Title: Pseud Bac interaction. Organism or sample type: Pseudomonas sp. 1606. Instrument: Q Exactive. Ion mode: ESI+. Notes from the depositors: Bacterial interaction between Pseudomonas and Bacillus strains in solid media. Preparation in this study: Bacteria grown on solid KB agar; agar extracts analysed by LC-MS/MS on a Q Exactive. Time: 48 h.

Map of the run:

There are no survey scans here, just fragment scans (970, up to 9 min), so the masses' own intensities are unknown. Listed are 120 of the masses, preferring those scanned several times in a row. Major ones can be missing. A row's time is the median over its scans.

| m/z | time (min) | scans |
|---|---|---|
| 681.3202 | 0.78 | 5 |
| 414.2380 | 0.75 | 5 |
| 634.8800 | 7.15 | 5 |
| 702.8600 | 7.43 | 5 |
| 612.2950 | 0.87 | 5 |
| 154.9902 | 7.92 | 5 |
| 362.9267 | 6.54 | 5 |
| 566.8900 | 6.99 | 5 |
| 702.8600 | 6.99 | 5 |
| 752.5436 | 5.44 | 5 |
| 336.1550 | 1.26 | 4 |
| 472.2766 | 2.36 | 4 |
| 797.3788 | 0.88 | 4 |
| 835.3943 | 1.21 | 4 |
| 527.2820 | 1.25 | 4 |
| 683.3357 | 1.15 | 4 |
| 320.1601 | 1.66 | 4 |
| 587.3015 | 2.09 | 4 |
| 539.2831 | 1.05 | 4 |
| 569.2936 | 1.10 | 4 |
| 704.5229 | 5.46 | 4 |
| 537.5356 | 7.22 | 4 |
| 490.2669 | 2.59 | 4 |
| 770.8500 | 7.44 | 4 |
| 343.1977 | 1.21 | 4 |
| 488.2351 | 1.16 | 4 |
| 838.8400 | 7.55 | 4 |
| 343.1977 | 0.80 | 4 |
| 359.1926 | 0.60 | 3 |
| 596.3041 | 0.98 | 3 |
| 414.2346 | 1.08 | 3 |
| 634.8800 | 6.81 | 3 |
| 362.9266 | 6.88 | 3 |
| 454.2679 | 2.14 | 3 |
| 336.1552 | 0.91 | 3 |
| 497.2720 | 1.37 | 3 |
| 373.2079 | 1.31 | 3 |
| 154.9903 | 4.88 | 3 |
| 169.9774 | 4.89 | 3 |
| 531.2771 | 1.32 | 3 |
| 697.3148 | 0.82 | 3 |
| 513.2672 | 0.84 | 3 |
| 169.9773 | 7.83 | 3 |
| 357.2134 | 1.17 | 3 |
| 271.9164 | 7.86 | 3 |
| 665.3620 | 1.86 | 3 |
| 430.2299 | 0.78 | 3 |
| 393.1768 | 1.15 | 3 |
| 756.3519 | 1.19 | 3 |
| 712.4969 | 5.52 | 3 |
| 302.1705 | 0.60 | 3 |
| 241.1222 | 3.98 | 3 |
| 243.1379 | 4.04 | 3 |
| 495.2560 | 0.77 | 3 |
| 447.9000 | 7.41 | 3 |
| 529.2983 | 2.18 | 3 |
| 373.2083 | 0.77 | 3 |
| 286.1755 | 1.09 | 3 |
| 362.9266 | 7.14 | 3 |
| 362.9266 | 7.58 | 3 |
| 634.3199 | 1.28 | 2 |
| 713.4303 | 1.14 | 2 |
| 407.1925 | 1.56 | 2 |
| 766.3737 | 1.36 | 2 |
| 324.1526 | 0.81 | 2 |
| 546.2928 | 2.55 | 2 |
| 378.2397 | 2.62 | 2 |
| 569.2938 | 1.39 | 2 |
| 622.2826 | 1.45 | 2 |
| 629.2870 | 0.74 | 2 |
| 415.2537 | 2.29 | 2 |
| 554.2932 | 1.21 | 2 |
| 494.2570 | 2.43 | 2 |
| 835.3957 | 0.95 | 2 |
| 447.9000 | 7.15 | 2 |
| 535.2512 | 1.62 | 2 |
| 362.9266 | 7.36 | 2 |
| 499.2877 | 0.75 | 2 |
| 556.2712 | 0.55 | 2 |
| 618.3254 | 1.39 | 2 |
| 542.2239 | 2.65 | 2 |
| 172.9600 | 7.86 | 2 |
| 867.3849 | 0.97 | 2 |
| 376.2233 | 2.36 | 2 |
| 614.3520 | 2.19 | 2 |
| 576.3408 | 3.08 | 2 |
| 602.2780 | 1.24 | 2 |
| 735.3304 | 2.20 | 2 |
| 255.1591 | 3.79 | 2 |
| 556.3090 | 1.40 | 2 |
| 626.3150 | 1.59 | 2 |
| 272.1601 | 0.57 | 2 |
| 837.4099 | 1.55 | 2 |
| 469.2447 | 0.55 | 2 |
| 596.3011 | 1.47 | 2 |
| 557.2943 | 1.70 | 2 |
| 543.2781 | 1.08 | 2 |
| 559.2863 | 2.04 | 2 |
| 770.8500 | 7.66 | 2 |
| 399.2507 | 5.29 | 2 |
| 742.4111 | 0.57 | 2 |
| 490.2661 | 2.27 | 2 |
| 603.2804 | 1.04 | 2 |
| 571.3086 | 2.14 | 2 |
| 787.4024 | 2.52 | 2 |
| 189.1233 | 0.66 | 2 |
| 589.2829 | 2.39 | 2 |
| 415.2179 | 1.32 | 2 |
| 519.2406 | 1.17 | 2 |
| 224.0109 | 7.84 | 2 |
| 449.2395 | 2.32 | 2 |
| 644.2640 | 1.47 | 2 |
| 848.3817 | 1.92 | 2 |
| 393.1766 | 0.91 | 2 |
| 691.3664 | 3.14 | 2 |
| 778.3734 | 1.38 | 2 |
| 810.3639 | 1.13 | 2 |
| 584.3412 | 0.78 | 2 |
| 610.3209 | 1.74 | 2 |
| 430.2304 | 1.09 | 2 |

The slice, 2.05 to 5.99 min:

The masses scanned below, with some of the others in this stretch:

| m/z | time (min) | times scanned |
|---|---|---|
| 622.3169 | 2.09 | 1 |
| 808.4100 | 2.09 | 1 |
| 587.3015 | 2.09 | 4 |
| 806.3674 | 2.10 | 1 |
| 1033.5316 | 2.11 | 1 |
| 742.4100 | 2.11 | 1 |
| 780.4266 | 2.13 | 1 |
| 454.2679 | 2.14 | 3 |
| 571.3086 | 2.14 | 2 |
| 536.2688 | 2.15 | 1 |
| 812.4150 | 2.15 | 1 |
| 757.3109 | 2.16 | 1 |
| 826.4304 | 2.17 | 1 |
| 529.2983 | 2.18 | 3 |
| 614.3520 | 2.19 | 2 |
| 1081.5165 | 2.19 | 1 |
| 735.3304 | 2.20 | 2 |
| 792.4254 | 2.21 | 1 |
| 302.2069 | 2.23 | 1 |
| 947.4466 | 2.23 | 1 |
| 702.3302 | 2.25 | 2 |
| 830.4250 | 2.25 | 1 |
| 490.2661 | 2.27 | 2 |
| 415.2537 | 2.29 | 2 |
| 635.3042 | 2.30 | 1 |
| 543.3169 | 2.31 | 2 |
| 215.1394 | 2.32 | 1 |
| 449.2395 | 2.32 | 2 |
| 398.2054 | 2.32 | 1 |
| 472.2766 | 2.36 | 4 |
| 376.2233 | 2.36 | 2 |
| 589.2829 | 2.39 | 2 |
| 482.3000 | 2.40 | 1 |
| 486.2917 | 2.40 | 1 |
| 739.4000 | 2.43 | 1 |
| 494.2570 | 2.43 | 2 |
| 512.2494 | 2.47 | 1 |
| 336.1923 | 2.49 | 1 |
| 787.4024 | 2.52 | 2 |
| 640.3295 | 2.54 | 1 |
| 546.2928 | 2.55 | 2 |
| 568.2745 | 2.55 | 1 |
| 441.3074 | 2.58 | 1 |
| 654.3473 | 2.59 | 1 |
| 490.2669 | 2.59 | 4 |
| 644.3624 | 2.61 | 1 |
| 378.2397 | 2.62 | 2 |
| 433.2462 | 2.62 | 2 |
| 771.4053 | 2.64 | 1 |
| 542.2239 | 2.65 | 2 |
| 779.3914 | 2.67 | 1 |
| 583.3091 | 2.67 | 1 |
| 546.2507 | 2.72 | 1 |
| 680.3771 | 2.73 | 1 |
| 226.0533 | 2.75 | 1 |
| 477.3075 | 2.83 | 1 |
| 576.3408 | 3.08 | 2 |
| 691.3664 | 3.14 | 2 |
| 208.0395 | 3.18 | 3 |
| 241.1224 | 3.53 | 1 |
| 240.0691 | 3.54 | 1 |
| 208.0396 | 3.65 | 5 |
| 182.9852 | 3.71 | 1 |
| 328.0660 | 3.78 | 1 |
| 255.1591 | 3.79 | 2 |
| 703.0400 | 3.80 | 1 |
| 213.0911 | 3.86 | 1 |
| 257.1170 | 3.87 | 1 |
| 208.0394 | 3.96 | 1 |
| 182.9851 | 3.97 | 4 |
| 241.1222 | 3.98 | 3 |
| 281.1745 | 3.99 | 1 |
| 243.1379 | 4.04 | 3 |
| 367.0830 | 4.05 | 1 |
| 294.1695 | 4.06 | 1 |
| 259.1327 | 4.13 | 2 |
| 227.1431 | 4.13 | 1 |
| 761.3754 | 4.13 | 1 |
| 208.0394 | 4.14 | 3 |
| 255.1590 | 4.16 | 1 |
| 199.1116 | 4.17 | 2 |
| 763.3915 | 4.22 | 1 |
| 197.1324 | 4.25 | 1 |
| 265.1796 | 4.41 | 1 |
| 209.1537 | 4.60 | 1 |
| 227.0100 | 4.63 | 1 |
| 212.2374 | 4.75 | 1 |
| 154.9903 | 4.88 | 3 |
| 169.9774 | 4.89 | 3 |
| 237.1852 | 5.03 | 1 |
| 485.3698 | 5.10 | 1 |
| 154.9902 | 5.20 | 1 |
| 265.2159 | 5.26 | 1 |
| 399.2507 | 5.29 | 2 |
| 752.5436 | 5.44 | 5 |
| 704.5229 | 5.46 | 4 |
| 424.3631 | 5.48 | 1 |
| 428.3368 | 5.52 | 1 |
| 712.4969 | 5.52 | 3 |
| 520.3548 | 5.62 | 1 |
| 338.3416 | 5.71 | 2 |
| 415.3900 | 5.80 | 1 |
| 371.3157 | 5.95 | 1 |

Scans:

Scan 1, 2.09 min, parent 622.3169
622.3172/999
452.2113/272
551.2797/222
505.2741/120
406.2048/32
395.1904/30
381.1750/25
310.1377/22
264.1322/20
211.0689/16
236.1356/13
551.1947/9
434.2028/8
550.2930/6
Likely formula C26H45N7O9 ([M+Na]+, ion C26H45N7NaO9+). This ion alone may not settle the call.
Annotated peaks: 211.0689 = C7H12N2NaO4+ | 236.1356 = C7H18N5O4+ | 264.1322 = C11H19N3NaO3+ | 381.1750 = C15H26N4NaO6+ | 395.1904 = C16H28N4NaO6+ | 505.2741 = C22H38N6NaO6+ | 551.2797 = C23H40N6NaO8+ (C3H5NO lost) | 622.3172 = C26H45N7NaO9+ (precursor)

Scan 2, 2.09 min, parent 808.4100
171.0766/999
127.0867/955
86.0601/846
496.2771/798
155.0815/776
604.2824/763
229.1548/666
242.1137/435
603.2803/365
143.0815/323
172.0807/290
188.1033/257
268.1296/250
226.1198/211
Fragments with one fitting formula: 171.0766 C7H11N2O3+, 155.0815 C7H11N2O2+, 143.0815 C6H11N2O2+, 127.0867 C6H11N2O+, 86.0601 C4H8NO+.

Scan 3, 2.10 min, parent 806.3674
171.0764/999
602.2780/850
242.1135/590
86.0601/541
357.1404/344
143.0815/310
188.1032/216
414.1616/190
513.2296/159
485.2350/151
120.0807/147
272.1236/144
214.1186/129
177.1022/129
Likely formula C35H51N9O13 ([M+H]+, ion C35H52N9O13+).
Annotated peaks: 86.0601 = C4H8NO+ | 120.0807 = C8H10N+ | 143.0815 = C6H11N2O2+ | 171.0764 = C7H11N2O3+ | 177.1022 = C10H13N2O+ | 188.1032 = C7H14N3O3+ | 214.1186 = C9H16N3O3+ | 242.1135 = C10H16N3O4+ | 272.1236 = C11H18N3O5+
Chance of each structure for C35H51N9O13 [M+H]+: CC(NC(=O)C(NC(=O)CNC(=O)C(CC(=O)O)NC(=O)C(C)NC(=O)CNC(=O)C1CC(O)CN1C(=O)C(Cc1ccccc1)NC(=O)CN)C(C)C)C(=O)O (in silico): 0.14 | something else: 0.86

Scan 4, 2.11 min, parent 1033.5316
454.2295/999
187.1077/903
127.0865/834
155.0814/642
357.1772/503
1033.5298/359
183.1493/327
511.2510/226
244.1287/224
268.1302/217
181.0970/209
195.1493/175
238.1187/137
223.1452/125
Fragments with one fitting formula: 155.0814 C7H11N2O2+, 127.0865 C6H11N2O+.

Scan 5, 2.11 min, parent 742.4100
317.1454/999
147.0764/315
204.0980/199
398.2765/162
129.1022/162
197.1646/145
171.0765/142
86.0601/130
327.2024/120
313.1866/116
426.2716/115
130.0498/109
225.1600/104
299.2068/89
Best ion formula, uncertain: C32H56N9O11+.
Annotated peaks: 86.0601 = C4H8NO+ | 129.1022 = C6H13N2O+ | 130.0498 = C5H8NO3+ | 147.0764 = C5H11N2O3+ | 171.0765 = C7H11N2O3+ | 197.1646 = C11H21N2O+ | 204.0980 = C7H14N3O4+ | 225.1600 = C12H21N2O2+ | 299.2068 = C14H27N4O3+

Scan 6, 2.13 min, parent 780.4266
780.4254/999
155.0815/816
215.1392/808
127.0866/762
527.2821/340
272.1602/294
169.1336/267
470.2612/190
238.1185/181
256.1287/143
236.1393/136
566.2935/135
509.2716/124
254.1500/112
Likely formula C35H57N9O11 ([M+H]+, ion C35H58N9O11+).
Annotated peaks: 127.0866 = C6H11N2O+ | 155.0815 = C7H11N2O2+ | 169.1336 = C9H17N2O+ | 215.1392 = C10H19N2O3+ | 236.1393 = C12H18N3O2+ | 238.1185 = C11H16N3O3+ | 254.1500 = C12H20N3O3+ | 256.1287 = C11H18N3O4+ | 272.1602 = C12H22N3O4+ | 527.2821 = C23H39N6O8+ | 780.4254 = C35H58N9O11+ (precursor)
Chance of each structure for C35H57N9O11 [M+H]+: CC(C)C(NC(=O)C1CCCN1C(=O)CNC(=O)C(NC(=O)C1CCCN1C(=O)CNC(=O)C(NC(=O)C1CCCN1C(=O)CN)C(C)C)C(C)O)C(=O)O (in silico): 0.21 | something else: 0.79

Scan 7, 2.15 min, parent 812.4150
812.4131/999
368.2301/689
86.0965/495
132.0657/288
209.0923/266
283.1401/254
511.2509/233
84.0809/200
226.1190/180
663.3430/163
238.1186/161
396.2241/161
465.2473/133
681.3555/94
Best ion formula, uncertain: C35H58N9O13+. This ion alone may not settle the call.
Annotated peaks: 84.0809 = C5H10N+ | 86.0965 = C5H12N+ | 132.0657 = C5H10NO3+ | 209.0923 = C10H13N2O3+ | 226.1190 = C10H16N3O3+ | 238.1186 = C11H16N3O3+ | 283.1401 = C12H19N4O4+ | 663.3430 = C29H51N4O13+ | 681.3555 = C30H49N8O10+ | 812.4131 = C35H58N9O13+ (precursor)

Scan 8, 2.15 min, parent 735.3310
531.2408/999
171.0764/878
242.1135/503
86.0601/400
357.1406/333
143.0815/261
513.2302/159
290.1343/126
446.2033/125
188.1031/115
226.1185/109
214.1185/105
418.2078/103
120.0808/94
Likely formula C32H46N8O12 ([M+H]+, ion C32H47N8O12+).
Annotated peaks: 86.0601 = C4H8NO+ | 120.0808 = C8H10N+ | 143.0815 = C6H11N2O2+ | 171.0764 = C7H11N2O3+ | 188.1031 = C7H14N3O3+ | 214.1185 = C9H16N3O3+ | 226.1185 = C10H16N3O3+ | 242.1135 = C10H16N3O4+ | 290.1343 = C11H20N3O6+ | 513.2302 = C21H33N6O9+ | 531.2408 = C21H35N6O10+
Chance of each structure for C32H46N8O12 [M+H]+: CC(NC(=O)CNC(=O)C1CC(O)CN1C(=O)C(Cc1ccccc1)NC(=O)CN)C(=O)NC(CC(=O)O)C(=O)NCC(=O)NC(C(=O)O)C(C)C (in silico): 0.14 | something else: 0.86

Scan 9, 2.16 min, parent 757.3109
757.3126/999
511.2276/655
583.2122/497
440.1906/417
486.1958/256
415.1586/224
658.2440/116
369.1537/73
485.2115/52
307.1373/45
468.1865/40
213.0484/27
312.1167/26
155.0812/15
Appears at about the same time as scan 8, and together they fit one molecule, C32H46N8O12, as [M+H]+ there and [M+Na]+ here. That would make the ion C32H46N8NaO12+.

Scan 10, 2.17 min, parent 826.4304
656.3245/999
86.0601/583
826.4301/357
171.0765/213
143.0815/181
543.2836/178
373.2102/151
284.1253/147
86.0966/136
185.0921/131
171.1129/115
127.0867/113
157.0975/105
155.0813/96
Likely formula C36H59N9O13 ([M+H]+, ion C36H60N9O13+).
Annotated peaks: 86.0601 = C4H8NO+ | 86.0966 = C5H12N+ | 127.0867 = C6H11N2O+ | 143.0815 = C6H11N2O2+ | 155.0813 = C7H11N2O2+ | 157.0975 = C7H13N2O2+ | 171.0765 = C7H11N2O3+ | 171.1129 = C8H15N2O2+ | 185.0921 = C8H13N2O3+ | 373.2102 = C17H25N8O2+ | 656.3245 = C28H46N7O11+ | 826.4301 = C36H60N9O13+ (precursor)

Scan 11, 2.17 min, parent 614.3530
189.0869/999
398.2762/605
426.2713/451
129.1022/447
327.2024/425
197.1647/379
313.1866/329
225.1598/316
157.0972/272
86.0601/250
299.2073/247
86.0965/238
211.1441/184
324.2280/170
Likely formula C27H47N7O9 ([M+H]+, ion C27H48N7O9+).
Annotated peaks: 86.0601 = C4H8NO+ | 86.0965 = C5H12N+ | 129.1022 = C6H13N2O+ | 157.0972 = C7H13N2O2+ | 189.0869 = C7H13N2O4+ | 197.1647 = C11H21N2O+ | 211.1441 = C11H19N2O2+ | 225.1598 = C12H21N2O2+ | 299.2073 = C14H27N4O3+ | 324.2280 = C17H30N3O3+

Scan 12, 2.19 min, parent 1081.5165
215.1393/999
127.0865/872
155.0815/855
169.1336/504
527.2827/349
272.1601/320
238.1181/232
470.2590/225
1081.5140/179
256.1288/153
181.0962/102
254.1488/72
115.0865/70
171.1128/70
Fragments with one fitting formula: 171.1128 C8H15N2O2+, 169.1336 C9H17N2O+, 155.0815 C7H11N2O2+, 127.0865 C6H11N2O+, 115.0865 C5H11N2O+.

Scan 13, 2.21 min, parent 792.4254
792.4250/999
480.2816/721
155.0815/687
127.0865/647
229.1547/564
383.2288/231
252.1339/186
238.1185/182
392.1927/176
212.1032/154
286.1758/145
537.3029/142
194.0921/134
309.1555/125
Best ion formula, uncertain: C36H58N9O11+.
Annotated peaks: 127.0865 = C6H11N2O+ | 155.0815 = C7H11N2O2+ | 194.0921 = C9H12N3O2+ | 212.1032 = C9H14N3O3+ | 229.1547 = C11H21N2O3+ | 238.1185 = C11H16N3O3+ | 252.1339 = C12H18N3O3+ | 286.1758 = C13H24N3O4+ | 792.4250 = C36H58N9O11+ (precursor)

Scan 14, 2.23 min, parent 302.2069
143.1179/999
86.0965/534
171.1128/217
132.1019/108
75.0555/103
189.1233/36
Likely formula C14H27N3O4 ([M+H]+, ion C14H28N3O4+).
Annotated peaks: 75.0555 = C2H7N2O+ | 86.0965 = C5H12N+ | 132.1019 = C6H14NO2+ | 143.1179 = C7H15N2O+ | 171.1128 = C8H15N2O2+
Chance of each structure for C14H27N3O4 [M+H]+: Gly-Ile-Ile, CCC(C)C(NC(=O)C(NC(=O)CN)C(C)CC)C(=O)O: 0.17 | Gly-Leu-Ile, CCC(C)C(NC(=O)C(CC(C)C)NC(=O)CN)C(=O)O: 0.05 | Gly-Ile-Leu, CCC(C)C(NC(=O)CN)C(=O)NC(CC(C)C)C(=O)O: 0.04 | something else: 0.74

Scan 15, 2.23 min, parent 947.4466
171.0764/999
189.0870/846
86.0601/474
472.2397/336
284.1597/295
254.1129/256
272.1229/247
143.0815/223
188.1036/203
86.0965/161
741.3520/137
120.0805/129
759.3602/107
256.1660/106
Tentatively CC(C)CC(NC(=O)CNC(=O)C1CC(O)CN1C(=O)C(NC(=O)CNC(=O)C1CC(O)CN1C(=O)C(Cc1ccccc1)NC(=O)CN)C(C)O)C(=O)N1CC(O)CC1C(=O)NCC(=O)O or a related isomer (C42H62N10O15, [M+H]+).
Annotated peaks: 86.0601 = C4H8NO+ | 86.0965 = C5H12N+ | 120.0805 = C8H10N+ | 143.0815 = C6H11N2O2+ | 171.0764 = C7H11N2O3+ | 188.1036 = C7H14N3O3+ | 189.0870 = C7H13N2O4+ | 254.1129 = C11H16N3O4+ | 256.1660 = C12H22N3O3+ | 284.1597 = C13H22N3O4+

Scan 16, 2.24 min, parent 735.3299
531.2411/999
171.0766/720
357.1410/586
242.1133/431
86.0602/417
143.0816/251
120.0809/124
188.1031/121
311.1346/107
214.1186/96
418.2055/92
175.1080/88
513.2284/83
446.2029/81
Likely formula C32H46N8O12 ([M+H]+, ion C32H47N8O12+).
Annotated peaks: 86.0602 = C4H8NO+ | 120.0809 = C8H10N+ | 143.0816 = C6H11N2O2+ | 171.0766 = C7H11N2O3+ | 175.1080 = C7H15N2O3+ | 188.1031 = C7H14N3O3+ | 214.1186 = C9H16N3O3+ | 242.1133 = C10H16N3O4+ | 531.2411 = C21H35N6O10+
Chance of each structure for C32H46N8O12 [M+H]+: CC(NC(=O)CNC(=O)C1CC(O)CN1C(=O)C(Cc1ccccc1)NC(=O)CN)C(=O)NC(CC(=O)O)C(=O)NCC(=O)NC(C(=O)O)C(C)C (in silico): 0.14 | something else: 0.86

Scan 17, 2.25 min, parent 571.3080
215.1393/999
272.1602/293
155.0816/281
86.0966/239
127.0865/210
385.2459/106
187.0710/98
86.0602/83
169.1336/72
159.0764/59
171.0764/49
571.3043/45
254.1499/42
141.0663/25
Likely formula C25H42N6O9 ([M+H]+, ion C25H43N6O9+).
Annotated peaks: 86.0602 = C4H8NO+ | 86.0966 = C5H12N+ | 127.0865 = C6H11N2O+ | 155.0816 = C7H11N2O2+ | 159.0764 = C6H11N2O3+ | 169.1336 = C9H17N2O+ | 171.0764 = C7H11N2O3+ | 187.0710 = C7H11N2O4+ | 215.1393 = C10H19N2O3+ | 254.1499 = C12H20N3O3+ | 272.1602 = C12H22N3O4+ | 571.3043 = C25H43N6O9+ (precursor)

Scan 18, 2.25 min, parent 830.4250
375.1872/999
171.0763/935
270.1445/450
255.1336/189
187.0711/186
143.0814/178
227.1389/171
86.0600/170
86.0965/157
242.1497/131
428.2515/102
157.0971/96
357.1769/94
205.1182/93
Best ion formula, uncertain: C35H60N9O14+.
Annotated peaks: 86.0600 = C4H8NO+ | 86.0965 = C5H12N+ | 143.0814 = C6H11N2O2+ | 157.0971 = C7H13N2O2+ | 171.0763 = C7H11N2O3+ | 187.0711 = C7H11N2O4+ | 205.1182 = C8H17N2O4+ | 227.1389 = C11H19N2O3+ | 242.1497 = C11H20N3O3+ | 255.1336 = C12H19N2O4+ | 270.1445 = C12H20N3O4+

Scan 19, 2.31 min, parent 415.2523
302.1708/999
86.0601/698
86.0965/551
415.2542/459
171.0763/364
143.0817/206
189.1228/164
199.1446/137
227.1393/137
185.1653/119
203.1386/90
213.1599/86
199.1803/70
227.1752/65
Fragments with one fitting formula: 171.0763 C7H11N2O3+, 143.0817 C6H11N2O2+, 86.0965 C5H12N+, 86.0601 C4H8NO+.

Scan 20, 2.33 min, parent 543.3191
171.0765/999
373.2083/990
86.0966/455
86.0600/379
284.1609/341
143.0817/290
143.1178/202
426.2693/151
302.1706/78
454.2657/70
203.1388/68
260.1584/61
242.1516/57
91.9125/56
Fragments with one fitting formula: 171.0765 C7H11N2O3+, 143.1178 C7H15N2O+, 143.0817 C6H11N2O2+, 86.0966 C5H12N+, 86.0600 C4H8NO+.

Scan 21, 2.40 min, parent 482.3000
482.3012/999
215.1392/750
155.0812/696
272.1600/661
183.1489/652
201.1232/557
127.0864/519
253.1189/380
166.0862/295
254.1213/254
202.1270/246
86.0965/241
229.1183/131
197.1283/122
Fragments with one fitting formula: 155.0812 C7H11N2O2+, 127.0864 C6H11N2O+, 86.0965 C5H12N+.

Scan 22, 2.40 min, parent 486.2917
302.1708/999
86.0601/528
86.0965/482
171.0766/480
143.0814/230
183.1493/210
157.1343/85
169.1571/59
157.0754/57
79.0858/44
Formula candidates: C22H40N5O7+ 0.15. Fragments with one fitting formula: 171.0766 C7H11N2O3+, 157.0754 C10H9N2+, 143.0814 C6H11N2O2+, 86.0965 C5H12N+, 86.0601 C4H8NO+.

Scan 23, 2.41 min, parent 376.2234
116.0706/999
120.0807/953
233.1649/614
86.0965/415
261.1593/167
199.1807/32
Tentatively Leu-Phe-Pro, CC(C)CC(N)C(=O)NC(Cc1ccccc1)C(=O)N1CCCC1C(=O)O or a related isomer (C20H29N3O4, [M+H]+). Class: Carboxylic acids and derivatives.
Annotated peaks: 86.0965 = C5H12N+ | 116.0706 = C5H10NO2+ | 120.0807 = C8H10N+ | 233.1649 = C14H21N2O+ | 261.1593 = C15H21N2O2+
Chance of each structure for C20H29N3O4 [M+H]+: Leu-Phe-Pro, CC(C)CC(N)C(=O)NC(Cc1ccccc1)C(=O)N1CCCC1C(=O)O: 0.25 | Ile-Phe-Pro, CCC(C)C(N)C(=O)NC(Cc1ccccc1)C(=O)N1CCCC1C(=O)O: 0.09 | Phe-Leu-Pro, CC(C)CC(NC(=O)C(N)Cc1ccccc1)C(=O)N1CCCC1C(=O)O: 0.04 | Phe-Ile-Pro, CCC(C)C(NC(=O)C(N)Cc1ccccc1)C(=O)N1CCCC1C(=O)O: 0.04 | something else: 0.58

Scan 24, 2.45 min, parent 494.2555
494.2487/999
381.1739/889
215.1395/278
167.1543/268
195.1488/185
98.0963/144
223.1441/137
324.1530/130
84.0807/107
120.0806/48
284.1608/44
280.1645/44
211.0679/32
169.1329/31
Fragments with one fitting formula: 167.1543 C10H19N2+, 120.0806 C8H10N+, 98.0963 C6H12N+, 84.0807 C5H10N+.

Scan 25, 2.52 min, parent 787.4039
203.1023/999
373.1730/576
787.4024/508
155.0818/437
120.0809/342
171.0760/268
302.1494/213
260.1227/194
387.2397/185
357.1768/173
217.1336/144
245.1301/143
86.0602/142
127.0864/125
Fragments with one fitting formula: 171.0760 C7H11N2O3+, 155.0818 C7H11N2O2+, 127.0864 C6H11N2O+, 120.0809 C8H10N+, 86.0602 C4H8NO+.

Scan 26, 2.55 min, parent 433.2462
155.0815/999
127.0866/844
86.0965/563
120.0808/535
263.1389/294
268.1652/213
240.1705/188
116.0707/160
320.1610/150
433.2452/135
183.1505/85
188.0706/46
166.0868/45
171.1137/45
Best ion formula, uncertain: C22H33N4O5+. This ion alone may not settle the call.
Annotated peaks: 86.0965 = C5H12N+ | 116.0707 = C5H10NO2+ | 120.0808 = C8H10N+ | 127.0866 = C6H11N2O+ | 155.0815 = C7H11N2O2+ | 166.0868 = C9H12NO2+ | 171.1137 = C8H15N2O2+ | 188.0706 = C11H10NO2+ | 240.1705 = C12H22N3O2+ | 263.1389 = C14H19N2O3+ | 268.1652 = C13H22N3O3+ | 320.1610 = C16H22N3O4+ | 433.2452 = C22H33N4O5+ (precursor)

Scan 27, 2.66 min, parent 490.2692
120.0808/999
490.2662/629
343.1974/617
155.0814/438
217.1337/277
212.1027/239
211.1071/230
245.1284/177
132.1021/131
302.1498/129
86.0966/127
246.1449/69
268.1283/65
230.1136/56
Formula candidates: C21H40N5O6S+ 0.14. Fragments with one fitting formula: 155.0814 C7H11N2O2+, 132.1021 C6H14NO2+, 120.0808 C8H10N+, 86.0966 C5H12N+.

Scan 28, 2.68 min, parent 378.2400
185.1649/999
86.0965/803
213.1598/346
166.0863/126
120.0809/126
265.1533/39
Tentatively Ile-Val-Phe, CCC(C)C(N)C(=O)NC(C(=O)NC(Cc1ccccc1)C(=O)O)C(C)C or a related isomer (C20H31N3O4, [M+H]+).
Annotated peaks: 86.0965 = C5H12N+ | 120.0809 = C8H10N+ | 166.0863 = C9H12NO2+ | 185.1649 = C10H21N2O+ | 213.1598 = C11H21N2O2+
Chance of each structure for C20H31N3O4 [M+H]+: Ile-Val-Phe, CCC(C)C(N)C(=O)NC(C(=O)NC(Cc1ccccc1)C(=O)O)C(C)C: 0.13 | Leu-Val-Phe, CC(C)CC(N)C(=O)NC(C(=O)NC(Cc1ccccc1)C(=O)O)C(C)C: 0.10 | Val-Leu-Phe, CC(C)CC(NC(=O)C(N)C(C)C)C(=O)NC(Cc1ccccc1)C(=O)O: 0.07 | Val-Ile-Phe, CCC(C)C(NC(=O)C(N)C(C)C)C(=O)NC(Cc1ccccc1)C(=O)O: 0.06 | something else: 0.64

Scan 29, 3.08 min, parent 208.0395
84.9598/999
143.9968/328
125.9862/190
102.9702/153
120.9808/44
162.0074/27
Likely calcium adduct ion: CaC7H10N3O2+.

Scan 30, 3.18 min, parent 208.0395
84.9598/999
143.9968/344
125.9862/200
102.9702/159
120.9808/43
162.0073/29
Likely calcium adduct ion: CaC7H10N3O2+.

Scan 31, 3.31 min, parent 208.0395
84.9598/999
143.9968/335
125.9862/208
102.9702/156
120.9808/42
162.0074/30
Likely calcium adduct ion: CaC7H10N3O2+.

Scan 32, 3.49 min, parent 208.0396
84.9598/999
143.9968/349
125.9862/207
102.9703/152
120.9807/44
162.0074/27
Likely calcium adduct ion: CaC7H10N3O2+.

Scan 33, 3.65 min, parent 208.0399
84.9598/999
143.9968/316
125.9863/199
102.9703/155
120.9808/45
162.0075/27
Likely calcium adduct ion: CaC7H10N3O2+.

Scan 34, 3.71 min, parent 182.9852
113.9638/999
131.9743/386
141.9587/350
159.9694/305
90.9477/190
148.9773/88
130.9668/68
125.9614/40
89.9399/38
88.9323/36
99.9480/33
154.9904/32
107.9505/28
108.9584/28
Likely inorganic or metal-containing ion.

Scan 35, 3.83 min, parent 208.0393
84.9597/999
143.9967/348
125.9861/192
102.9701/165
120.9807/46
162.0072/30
Likely calcium adduct ion: CaC7H10N3O2+.

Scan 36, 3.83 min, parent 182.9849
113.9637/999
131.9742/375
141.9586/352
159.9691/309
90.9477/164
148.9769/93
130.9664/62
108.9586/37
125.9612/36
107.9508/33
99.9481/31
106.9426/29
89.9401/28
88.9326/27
Likely inorganic or metal-containing ion.

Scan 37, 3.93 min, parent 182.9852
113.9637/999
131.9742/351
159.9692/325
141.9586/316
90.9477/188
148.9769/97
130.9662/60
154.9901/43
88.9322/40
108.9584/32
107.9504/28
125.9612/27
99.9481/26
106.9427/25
Likely inorganic or metal-containing ion.

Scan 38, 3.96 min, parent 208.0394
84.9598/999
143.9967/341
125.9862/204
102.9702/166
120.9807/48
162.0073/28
Likely calcium adduct ion: CaC7H10N3O2+.

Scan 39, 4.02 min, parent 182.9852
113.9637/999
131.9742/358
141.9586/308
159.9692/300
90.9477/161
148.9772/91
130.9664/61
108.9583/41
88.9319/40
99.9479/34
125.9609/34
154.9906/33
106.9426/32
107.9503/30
Likely inorganic or metal-containing ion.

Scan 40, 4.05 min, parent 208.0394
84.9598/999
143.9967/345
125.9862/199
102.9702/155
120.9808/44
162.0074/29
Likely calcium adduct ion: CaC7H10N3O2+.

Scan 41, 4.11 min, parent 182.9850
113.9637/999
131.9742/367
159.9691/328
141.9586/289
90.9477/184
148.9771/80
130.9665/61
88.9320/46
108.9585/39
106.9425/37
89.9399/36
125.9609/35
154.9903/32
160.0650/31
Likely inorganic or metal-containing ion.

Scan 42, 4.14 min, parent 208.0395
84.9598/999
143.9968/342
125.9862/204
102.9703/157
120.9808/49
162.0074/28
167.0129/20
Likely calcium adduct ion: CaC7H10N3O2+.

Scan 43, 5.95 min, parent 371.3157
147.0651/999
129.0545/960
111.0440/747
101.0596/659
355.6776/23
Likely Di(2-ethylhexyl) adipate, CCCCC(CC)COC(=O)CCCCC(=O)OCC(CC)CCCC (C22H42O4, [M+H]+).
Annotated peaks: 101.0596 = C5H9O2+ | 111.0440 = C6H7O2+ | 129.0545 = C6H9O3+ | 147.0651 = C6H11O4+
Chance of each structure for C22H42O4 [M+H]+: Di(2-ethylhexyl) adipate, CCCCC(CC)COC(=O)CCCCC(=O)OCC(CC)CCCC: 0.71 | bis(2,2,4-trimethylpentyl) hexanedioate, CC(C)CC(C)(C)COC(=O)CCCCC(=O)OCC(C)(C)CC(C)C: 0.05 | Dioctyl adipate, CCCCCCCCOC(=O)CCCCC(=O)OCCCCCCCC: 0.04 | something else: 0.20

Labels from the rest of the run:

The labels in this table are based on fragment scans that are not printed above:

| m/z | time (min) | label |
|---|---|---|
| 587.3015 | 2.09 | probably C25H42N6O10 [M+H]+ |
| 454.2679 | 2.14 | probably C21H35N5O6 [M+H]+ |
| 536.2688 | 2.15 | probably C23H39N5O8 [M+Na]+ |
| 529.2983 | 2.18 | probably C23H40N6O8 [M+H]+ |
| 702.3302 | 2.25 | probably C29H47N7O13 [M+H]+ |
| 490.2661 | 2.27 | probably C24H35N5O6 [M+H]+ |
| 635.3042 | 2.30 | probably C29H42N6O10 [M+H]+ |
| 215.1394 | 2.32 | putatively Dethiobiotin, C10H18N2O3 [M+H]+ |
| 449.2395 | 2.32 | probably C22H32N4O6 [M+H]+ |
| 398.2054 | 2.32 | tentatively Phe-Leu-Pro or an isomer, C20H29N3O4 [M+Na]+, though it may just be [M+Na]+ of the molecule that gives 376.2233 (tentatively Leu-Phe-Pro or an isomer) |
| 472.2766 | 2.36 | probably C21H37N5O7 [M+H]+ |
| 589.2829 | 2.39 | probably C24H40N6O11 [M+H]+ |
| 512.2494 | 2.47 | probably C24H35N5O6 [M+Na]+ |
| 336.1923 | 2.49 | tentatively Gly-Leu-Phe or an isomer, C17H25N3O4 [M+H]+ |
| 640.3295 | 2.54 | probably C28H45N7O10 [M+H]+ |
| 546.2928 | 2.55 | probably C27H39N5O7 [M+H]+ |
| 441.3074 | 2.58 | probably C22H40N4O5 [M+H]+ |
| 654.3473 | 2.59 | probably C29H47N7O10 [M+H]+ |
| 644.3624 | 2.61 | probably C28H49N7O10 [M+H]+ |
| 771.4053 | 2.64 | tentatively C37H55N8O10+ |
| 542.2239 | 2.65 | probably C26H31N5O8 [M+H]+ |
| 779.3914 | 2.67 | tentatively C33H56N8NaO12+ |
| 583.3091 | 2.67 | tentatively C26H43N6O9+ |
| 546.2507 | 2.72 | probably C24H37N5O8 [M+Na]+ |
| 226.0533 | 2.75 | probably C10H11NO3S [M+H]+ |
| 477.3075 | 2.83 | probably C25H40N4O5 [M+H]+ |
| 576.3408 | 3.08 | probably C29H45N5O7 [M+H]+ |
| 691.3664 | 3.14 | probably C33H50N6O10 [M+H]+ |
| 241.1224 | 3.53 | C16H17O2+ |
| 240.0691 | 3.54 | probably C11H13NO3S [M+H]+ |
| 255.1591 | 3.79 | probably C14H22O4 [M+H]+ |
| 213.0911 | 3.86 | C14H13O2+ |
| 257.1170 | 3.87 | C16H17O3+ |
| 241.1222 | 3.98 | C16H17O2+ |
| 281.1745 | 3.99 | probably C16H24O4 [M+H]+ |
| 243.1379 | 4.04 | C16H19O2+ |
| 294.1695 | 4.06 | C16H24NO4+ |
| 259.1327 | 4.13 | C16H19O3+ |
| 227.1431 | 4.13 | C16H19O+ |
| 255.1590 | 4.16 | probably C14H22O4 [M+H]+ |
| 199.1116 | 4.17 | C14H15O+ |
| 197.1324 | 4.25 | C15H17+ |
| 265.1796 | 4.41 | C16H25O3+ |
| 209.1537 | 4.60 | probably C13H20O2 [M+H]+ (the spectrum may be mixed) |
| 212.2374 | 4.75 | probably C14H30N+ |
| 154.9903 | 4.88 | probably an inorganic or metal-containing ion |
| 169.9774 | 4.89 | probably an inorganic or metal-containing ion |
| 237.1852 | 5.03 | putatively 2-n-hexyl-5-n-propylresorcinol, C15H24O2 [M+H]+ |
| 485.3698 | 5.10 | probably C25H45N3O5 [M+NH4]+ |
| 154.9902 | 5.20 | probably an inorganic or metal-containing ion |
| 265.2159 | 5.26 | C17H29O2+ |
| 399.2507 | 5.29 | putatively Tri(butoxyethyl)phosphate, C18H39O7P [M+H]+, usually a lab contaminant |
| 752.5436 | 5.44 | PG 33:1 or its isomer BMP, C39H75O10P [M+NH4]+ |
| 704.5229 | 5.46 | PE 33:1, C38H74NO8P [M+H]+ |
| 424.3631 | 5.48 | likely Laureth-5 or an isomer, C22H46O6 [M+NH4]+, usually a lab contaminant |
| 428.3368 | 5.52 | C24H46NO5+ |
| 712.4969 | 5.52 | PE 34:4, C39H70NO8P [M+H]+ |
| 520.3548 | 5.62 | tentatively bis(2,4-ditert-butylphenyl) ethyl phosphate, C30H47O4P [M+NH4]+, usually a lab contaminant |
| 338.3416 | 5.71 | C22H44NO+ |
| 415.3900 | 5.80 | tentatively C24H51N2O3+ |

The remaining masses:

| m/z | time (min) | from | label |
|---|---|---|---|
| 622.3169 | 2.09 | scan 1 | probably C26H45N7O9 [M+Na]+ |
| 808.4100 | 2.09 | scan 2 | unassigned |
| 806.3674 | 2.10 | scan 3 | probably C35H51N9O13 [M+H]+ |
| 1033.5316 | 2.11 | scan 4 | unassigned |
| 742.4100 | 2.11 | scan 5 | tentatively C32H56N9O11+ |
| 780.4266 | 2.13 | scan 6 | probably C35H57N9O11 [M+H]+ |
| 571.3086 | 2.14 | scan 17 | probably C25H42N6O9 [M+H]+ |
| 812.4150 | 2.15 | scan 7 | tentatively C35H58N9O13+ |
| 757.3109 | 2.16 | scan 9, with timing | probably [M+Na]+ of the molecule that gives 735.3304 (C32H46N8O12) |
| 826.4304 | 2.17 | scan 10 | probably C36H59N9O13 [M+H]+ |
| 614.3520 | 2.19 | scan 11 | probably C27H47N7O9 [M+H]+ |
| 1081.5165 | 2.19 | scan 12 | unassigned |
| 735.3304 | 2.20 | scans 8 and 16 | probably C32H46N8O12 [M+H]+ |
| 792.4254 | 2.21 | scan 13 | tentatively C36H58N9O11+ |
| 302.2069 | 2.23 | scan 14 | probably C14H27N3O4 [M+H]+ |
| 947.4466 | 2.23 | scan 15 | tentatively CC(C)CC(NC(=O)CNC(=O)C1CC(O)CN1C(=O)C(NC(=O)CNC(=O)C1CC(O)CN1C(=O)C(Cc1ccccc1)NC(=O)CN)C(C)O)C(=O)N1CC(O)CC1C(=O)NCC(=O)O or an isomer, C42H62N10O15 [M+H]+ |
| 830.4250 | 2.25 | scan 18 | tentatively C35H60N9O14+ |
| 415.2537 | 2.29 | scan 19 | unassigned |
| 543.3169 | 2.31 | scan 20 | unassigned |
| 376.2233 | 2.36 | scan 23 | tentatively Leu-Phe-Pro or an isomer, C20H29N3O4 [M+H]+ |
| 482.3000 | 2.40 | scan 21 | unassigned |
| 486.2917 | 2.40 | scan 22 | unassigned |
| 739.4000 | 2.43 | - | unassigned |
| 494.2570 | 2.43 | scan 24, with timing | probably [M+Na]+ of the molecule that gives 472.2766 (C21H37N5O7) |
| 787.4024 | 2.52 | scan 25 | unassigned |
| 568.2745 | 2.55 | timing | probably [M+Na]+ of the molecule that gives 546.2928 (C27H39N5O7) |
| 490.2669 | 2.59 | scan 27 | unassigned |
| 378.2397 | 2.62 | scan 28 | tentatively Ile-Val-Phe or an isomer, C20H31N3O4 [M+H]+ |
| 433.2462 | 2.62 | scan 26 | tentatively C22H33N4O5+ |
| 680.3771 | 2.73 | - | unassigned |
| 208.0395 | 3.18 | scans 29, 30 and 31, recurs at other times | probably a calcium adduct ion (perhaps background, or a peak's tail) |
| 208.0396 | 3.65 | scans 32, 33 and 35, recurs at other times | probably a calcium adduct ion (perhaps background, or a peak's tail) |
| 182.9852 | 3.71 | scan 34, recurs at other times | probably an inorganic or metal-containing ion (perhaps background, or a peak's tail) |
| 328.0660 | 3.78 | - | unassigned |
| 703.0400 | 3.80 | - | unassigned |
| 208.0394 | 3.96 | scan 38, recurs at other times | probably a calcium adduct ion (perhaps background, or a peak's tail) |
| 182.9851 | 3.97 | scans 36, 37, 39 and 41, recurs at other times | probably an inorganic or metal-containing ion (perhaps background, or a peak's tail) |
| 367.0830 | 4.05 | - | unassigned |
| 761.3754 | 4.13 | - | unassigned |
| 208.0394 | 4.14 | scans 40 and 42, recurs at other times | probably a calcium adduct ion (perhaps background, or a peak's tail) |
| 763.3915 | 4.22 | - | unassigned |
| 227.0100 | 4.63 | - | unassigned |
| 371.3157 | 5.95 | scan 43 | likely Di(2-ethylhexyl) adipate, C22H42O4 [M+H]+, usually a lab contaminant |

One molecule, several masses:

- At 2.20 min, 2 masses probably come from one molecule, C32H46N8O12: 735.3304 [M+H]+ and 757.3109 [M+Na]+.
- At 2.36 min, 2 masses probably come from one molecule, C21H37N5O7: 472.2766 [M+H]+ and 494.2570 [M+Na]+.
- At 2.55 min, 2 masses probably come from one molecule, C27H39N5O7: 546.2928 [M+H]+ and 568.2745 [M+Na]+.